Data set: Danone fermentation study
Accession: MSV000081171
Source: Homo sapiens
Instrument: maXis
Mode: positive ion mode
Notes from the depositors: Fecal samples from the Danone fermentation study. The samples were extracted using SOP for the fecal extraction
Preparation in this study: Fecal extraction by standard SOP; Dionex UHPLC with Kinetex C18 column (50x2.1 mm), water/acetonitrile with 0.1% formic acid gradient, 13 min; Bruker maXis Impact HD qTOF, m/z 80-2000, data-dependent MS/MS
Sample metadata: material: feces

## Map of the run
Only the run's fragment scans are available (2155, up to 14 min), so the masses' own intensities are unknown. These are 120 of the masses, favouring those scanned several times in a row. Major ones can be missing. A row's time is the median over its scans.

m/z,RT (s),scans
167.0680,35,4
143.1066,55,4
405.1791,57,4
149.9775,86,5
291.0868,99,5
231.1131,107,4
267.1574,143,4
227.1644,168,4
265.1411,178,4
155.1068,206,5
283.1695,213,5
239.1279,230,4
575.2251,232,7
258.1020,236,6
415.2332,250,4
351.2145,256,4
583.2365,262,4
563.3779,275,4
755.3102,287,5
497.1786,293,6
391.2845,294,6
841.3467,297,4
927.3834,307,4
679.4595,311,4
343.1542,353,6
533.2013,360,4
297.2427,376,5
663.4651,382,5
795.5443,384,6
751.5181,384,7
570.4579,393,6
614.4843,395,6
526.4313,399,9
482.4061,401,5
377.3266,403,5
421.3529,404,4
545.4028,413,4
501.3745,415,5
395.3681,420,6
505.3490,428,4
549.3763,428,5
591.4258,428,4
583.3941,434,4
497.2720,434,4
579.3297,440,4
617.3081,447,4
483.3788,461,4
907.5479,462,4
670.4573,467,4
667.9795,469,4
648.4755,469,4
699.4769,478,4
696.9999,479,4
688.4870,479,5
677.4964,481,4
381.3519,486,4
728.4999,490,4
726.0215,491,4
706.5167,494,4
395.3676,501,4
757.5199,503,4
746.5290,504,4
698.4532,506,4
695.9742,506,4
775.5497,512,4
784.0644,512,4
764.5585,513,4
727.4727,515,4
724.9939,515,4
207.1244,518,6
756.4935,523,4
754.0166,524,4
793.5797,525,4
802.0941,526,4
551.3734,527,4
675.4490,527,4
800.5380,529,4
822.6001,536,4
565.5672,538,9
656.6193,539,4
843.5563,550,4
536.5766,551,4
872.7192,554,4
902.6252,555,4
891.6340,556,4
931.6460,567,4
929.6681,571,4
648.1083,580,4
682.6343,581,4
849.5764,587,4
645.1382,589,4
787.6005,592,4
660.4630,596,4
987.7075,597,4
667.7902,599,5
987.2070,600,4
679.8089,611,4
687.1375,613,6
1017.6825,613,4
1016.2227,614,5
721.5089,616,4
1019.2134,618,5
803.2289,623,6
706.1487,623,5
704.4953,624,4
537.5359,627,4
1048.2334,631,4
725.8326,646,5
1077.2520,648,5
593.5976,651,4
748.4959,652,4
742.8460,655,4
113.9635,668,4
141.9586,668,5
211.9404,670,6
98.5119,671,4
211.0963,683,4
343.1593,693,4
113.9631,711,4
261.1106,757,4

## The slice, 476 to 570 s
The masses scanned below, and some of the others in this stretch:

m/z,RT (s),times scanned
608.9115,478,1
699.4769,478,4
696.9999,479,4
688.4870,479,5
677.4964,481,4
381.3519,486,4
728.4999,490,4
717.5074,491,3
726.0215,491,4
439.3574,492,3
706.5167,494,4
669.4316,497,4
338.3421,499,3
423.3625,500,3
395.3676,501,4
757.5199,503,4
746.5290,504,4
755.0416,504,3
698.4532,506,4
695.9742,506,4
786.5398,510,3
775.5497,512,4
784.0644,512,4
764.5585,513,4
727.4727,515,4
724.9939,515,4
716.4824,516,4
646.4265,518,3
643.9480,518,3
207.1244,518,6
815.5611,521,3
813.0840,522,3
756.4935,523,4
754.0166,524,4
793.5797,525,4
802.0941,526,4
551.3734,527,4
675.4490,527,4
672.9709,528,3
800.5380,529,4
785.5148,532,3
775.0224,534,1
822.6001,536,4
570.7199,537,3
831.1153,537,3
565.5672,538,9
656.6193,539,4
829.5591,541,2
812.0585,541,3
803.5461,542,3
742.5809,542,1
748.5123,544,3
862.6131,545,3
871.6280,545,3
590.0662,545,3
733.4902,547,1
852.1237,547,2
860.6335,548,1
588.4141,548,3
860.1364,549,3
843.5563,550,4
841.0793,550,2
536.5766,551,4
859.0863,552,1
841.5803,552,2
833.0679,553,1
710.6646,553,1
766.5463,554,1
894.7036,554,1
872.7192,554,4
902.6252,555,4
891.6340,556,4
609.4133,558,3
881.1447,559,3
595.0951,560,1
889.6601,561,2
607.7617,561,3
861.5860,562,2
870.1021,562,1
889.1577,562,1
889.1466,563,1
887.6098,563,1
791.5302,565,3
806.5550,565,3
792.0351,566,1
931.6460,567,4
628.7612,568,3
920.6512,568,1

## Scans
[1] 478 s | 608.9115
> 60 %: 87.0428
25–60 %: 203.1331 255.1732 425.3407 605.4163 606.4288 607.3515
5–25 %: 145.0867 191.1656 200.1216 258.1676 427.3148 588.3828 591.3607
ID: Fragments with one fitting formula: 145.0867 C7H13O3+. No formula scored well. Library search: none.

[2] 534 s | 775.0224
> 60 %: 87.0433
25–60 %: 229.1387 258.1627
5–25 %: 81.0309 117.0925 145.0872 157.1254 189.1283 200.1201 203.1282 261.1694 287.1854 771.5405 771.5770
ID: Fragments with one fitting formula: 87.0433 C4H7O2+. No formula scored well. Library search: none.

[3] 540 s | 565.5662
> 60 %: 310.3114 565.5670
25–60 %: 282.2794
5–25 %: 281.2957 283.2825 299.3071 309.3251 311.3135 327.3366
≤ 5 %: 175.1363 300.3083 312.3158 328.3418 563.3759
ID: Assigned product ions: 310.3114 C20H40NO+, 282.2794 C18H36NO+. Likely N-[2-(hexadecanoylamino)ethyl]octadecanamide, CCCCCCCCCCCCCCCCCC(=O)NCCNC(=O)CCCCCCCCCCCCCCC or a close isomer (C36H72N2O2, [M+H]+). (p = 0.73) Class: Fatty Acyls.

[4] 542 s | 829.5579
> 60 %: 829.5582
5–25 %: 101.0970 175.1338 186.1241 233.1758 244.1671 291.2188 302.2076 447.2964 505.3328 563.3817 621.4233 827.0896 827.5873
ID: Fragments with one fitting formula: 101.0970 C6H13O+. No formula scored well. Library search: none.

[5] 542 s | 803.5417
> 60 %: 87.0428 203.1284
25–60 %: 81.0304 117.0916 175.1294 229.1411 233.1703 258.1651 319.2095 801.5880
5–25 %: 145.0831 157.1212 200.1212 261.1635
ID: Ion formula probably C48H76NaO8+. A better scan would help confirm this.

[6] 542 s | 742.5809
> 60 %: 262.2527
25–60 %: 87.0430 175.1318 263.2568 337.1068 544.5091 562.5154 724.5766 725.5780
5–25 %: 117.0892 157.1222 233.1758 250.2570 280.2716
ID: Precursor loses C6H12O6 to 562.5154. Assigned ions: 724.5766 C42H78NO8+, 262.2527 C18H32N+. Likely formula C42H79NO9 ([M+H]+, ion C42H80NO9+).

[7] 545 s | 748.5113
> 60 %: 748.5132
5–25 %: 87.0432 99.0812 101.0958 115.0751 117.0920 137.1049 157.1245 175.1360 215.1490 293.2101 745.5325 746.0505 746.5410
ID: Fragments with one fitting formula: 117.0920 C6H13O2+, 99.0812 C6H11O+, 87.0432 C4H7O2+. No formula scored well. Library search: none.

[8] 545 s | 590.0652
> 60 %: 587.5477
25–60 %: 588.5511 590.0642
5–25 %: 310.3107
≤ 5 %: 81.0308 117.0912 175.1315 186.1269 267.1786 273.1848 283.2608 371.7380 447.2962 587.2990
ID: Likely inorganic or metal-containing ion. A better scan would help confirm this. (p = 0.78)

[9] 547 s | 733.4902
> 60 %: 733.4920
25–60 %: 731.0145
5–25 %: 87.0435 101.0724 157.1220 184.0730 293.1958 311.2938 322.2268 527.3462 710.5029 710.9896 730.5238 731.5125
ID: Fragments with one fitting formula: 87.0435 C4H7O2+. No formula scored well. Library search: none.

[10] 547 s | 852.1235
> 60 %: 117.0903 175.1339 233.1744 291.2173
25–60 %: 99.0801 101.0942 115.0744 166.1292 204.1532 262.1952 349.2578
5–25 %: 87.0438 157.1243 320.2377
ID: Fragments with one fitting formula: 87.0438 C4H7O2+. No formula scored well. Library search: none.

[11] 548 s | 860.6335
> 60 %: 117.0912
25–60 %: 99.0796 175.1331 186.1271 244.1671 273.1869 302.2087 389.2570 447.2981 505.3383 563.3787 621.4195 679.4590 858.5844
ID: Fragments with one fitting formula: 117.0912 C6H13O2+. No formula scored well. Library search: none.

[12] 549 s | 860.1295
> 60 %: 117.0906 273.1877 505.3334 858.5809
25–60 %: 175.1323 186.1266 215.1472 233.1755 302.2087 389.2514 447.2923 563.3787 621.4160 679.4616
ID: No formula scored well. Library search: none.

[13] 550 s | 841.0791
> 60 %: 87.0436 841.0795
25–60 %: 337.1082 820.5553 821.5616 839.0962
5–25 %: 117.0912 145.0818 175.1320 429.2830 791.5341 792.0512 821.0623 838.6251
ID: Fragments with one fitting formula: 117.0912 C6H13O2+, 87.0436 C4H7O2+. No formula scored well. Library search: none.

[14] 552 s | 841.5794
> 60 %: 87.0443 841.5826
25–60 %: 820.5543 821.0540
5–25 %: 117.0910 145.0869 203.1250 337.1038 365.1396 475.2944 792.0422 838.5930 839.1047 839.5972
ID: Fragments with one fitting formula: 145.0869 C7H13O3+, 87.0443 C4H7O2+. No formula scored well. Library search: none.

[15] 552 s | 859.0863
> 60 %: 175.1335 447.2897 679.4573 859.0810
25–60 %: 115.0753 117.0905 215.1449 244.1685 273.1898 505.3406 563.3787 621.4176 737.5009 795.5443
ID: No formula scored well. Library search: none.

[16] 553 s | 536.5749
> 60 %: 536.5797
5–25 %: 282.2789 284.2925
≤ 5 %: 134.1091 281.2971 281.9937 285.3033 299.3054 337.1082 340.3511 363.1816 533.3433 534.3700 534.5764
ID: Likely formula C36H73NO ([M+H]+, ion C36H74NO+).

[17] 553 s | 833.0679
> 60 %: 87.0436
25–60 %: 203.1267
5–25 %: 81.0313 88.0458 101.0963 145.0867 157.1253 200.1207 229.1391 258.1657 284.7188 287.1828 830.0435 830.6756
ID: Fragments with one fitting formula: 145.0867 C7H13O3+, 101.0963 C6H13O+, 87.0436 C4H7O2+. No formula scored well. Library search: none.

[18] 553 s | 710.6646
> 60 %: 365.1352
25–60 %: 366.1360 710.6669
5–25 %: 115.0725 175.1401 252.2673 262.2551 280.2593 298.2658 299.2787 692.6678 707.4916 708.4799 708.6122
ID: Ion formula probably C44H88NO5+.

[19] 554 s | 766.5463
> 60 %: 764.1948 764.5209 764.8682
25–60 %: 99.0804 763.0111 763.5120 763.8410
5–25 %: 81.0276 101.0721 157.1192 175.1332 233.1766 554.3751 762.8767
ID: No formula scored well. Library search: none.

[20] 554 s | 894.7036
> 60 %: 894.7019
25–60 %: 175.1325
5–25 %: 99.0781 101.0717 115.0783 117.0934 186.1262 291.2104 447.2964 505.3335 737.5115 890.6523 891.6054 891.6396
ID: Ion formula probably C50H97NNaO10+. Another ion of the same compound would help confirm this.

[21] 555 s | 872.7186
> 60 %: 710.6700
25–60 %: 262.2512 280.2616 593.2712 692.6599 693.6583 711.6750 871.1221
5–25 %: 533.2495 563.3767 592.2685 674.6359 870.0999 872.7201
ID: Precursor loses C6H10O5 to 710.6700. Composition C50H98NO10+; not identified further. A better scan would help confirm this.

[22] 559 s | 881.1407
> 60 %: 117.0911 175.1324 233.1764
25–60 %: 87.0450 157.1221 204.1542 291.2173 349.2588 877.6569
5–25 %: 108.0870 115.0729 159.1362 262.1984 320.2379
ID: Fragments with one fitting formula: 117.0911 C6H13O2+, 87.0450 C4H7O2+. No formula scored well. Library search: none.

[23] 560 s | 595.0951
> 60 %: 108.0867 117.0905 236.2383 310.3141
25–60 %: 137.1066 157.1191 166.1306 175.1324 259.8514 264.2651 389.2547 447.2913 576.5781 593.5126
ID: Fragments with one fitting formula: 137.1066 C8H13N2+. No formula scored well. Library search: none.

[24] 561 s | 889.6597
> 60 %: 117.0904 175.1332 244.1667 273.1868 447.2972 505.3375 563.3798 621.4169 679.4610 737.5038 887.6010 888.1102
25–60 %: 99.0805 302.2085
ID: No formula scored well. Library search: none.

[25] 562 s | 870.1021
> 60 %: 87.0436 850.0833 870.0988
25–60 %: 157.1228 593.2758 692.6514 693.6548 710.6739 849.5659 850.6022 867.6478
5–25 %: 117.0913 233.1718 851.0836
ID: Fragments with one fitting formula: 157.1228 C9H17O2+, 117.0913 C6H13O2+, 87.0436 C4H7O2+. No formula scored well. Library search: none.

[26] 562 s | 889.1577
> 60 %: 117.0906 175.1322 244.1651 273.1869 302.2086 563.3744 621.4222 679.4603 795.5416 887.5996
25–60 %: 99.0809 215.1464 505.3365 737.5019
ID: Fragments with one fitting formula: 99.0809 C6H11O+. No formula scored well. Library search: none.

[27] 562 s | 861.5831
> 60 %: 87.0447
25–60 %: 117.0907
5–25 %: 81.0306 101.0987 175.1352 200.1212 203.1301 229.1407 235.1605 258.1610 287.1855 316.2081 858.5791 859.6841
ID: Fragments with one fitting formula: 87.0447 C4H7O2+. No formula scored well. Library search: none.

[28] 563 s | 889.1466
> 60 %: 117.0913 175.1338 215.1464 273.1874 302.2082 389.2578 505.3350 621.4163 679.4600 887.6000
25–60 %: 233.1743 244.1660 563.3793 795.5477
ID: Fragments with one fitting formula: 117.0913 C6H13O2+. No formula scored well. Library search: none.

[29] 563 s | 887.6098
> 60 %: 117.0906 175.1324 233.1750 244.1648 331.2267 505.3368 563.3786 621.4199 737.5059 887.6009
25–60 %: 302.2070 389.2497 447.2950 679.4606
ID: No formula scored well. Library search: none.

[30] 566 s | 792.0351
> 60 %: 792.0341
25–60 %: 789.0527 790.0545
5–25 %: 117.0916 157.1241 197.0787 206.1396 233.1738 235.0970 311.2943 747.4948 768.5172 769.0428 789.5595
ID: Fragments with one fitting formula: 117.0916 C6H13O2+. No formula scored well. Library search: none.

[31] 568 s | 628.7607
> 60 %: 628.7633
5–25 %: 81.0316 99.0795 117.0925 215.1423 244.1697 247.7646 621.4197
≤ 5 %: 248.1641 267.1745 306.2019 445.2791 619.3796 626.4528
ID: Likely inorganic or metal-containing ion. A better scan would help confirm this. (p = 0.76)

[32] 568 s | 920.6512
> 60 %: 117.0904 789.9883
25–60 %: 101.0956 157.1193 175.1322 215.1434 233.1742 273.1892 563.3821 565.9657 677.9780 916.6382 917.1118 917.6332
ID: No formula scored well. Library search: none.

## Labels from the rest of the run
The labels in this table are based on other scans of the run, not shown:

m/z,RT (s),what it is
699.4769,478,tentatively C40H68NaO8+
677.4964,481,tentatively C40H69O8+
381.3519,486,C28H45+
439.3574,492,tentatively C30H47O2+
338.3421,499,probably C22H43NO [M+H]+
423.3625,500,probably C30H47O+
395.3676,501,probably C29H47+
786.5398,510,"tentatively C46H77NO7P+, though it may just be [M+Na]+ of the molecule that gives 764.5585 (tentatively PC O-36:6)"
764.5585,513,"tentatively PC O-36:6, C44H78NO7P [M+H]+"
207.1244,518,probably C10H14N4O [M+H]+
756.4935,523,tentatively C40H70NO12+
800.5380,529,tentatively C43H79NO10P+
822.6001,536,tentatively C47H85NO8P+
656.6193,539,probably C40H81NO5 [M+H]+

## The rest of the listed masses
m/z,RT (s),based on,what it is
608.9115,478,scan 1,unassigned
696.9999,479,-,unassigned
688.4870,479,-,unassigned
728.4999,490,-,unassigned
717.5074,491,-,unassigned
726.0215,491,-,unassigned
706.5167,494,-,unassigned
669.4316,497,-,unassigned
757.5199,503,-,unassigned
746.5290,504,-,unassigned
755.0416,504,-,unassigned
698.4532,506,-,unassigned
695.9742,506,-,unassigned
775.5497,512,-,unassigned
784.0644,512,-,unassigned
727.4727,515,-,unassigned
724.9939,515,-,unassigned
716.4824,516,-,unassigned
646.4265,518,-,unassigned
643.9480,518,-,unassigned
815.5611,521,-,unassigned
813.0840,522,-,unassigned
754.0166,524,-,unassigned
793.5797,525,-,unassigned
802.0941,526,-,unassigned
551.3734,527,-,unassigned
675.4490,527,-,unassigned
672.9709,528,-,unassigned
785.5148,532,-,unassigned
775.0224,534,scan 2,unassigned
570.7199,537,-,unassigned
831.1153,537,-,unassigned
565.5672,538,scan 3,"likely N-[2-(hexadecanoylamino)ethyl]octadecanamide or an isomer, C36H72N2O2 [M+H]+, usually a lab contaminant"
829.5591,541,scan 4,unassigned
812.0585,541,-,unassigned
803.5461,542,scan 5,tentatively C48H76NaO8+
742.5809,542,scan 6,probably C42H79NO9 [M+H]+
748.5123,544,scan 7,unassigned
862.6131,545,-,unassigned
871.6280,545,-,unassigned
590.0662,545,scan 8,probably an inorganic or metal-containing ion
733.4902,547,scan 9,unassigned
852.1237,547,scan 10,unassigned
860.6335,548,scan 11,unassigned
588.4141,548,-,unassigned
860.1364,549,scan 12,unassigned
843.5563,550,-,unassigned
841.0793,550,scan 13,unassigned
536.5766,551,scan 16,probably C36H73NO [M+H]+
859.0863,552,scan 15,unassigned
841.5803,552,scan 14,unassigned
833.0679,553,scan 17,unassigned
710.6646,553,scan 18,tentatively C44H88NO5+
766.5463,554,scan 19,unassigned
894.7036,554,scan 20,tentatively C50H97NNaO10+
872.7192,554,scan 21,probably C50H98NO10+
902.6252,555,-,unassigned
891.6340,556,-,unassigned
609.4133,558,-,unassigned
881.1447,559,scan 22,unassigned
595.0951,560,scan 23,unassigned
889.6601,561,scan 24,unassigned
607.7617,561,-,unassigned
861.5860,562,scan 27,unassigned
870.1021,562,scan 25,unassigned
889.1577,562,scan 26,unassigned
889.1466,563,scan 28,unassigned
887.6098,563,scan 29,unassigned
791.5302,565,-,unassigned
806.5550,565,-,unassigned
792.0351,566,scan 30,unassigned
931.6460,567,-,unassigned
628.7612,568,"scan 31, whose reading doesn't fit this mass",unassigned
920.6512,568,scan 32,unassigned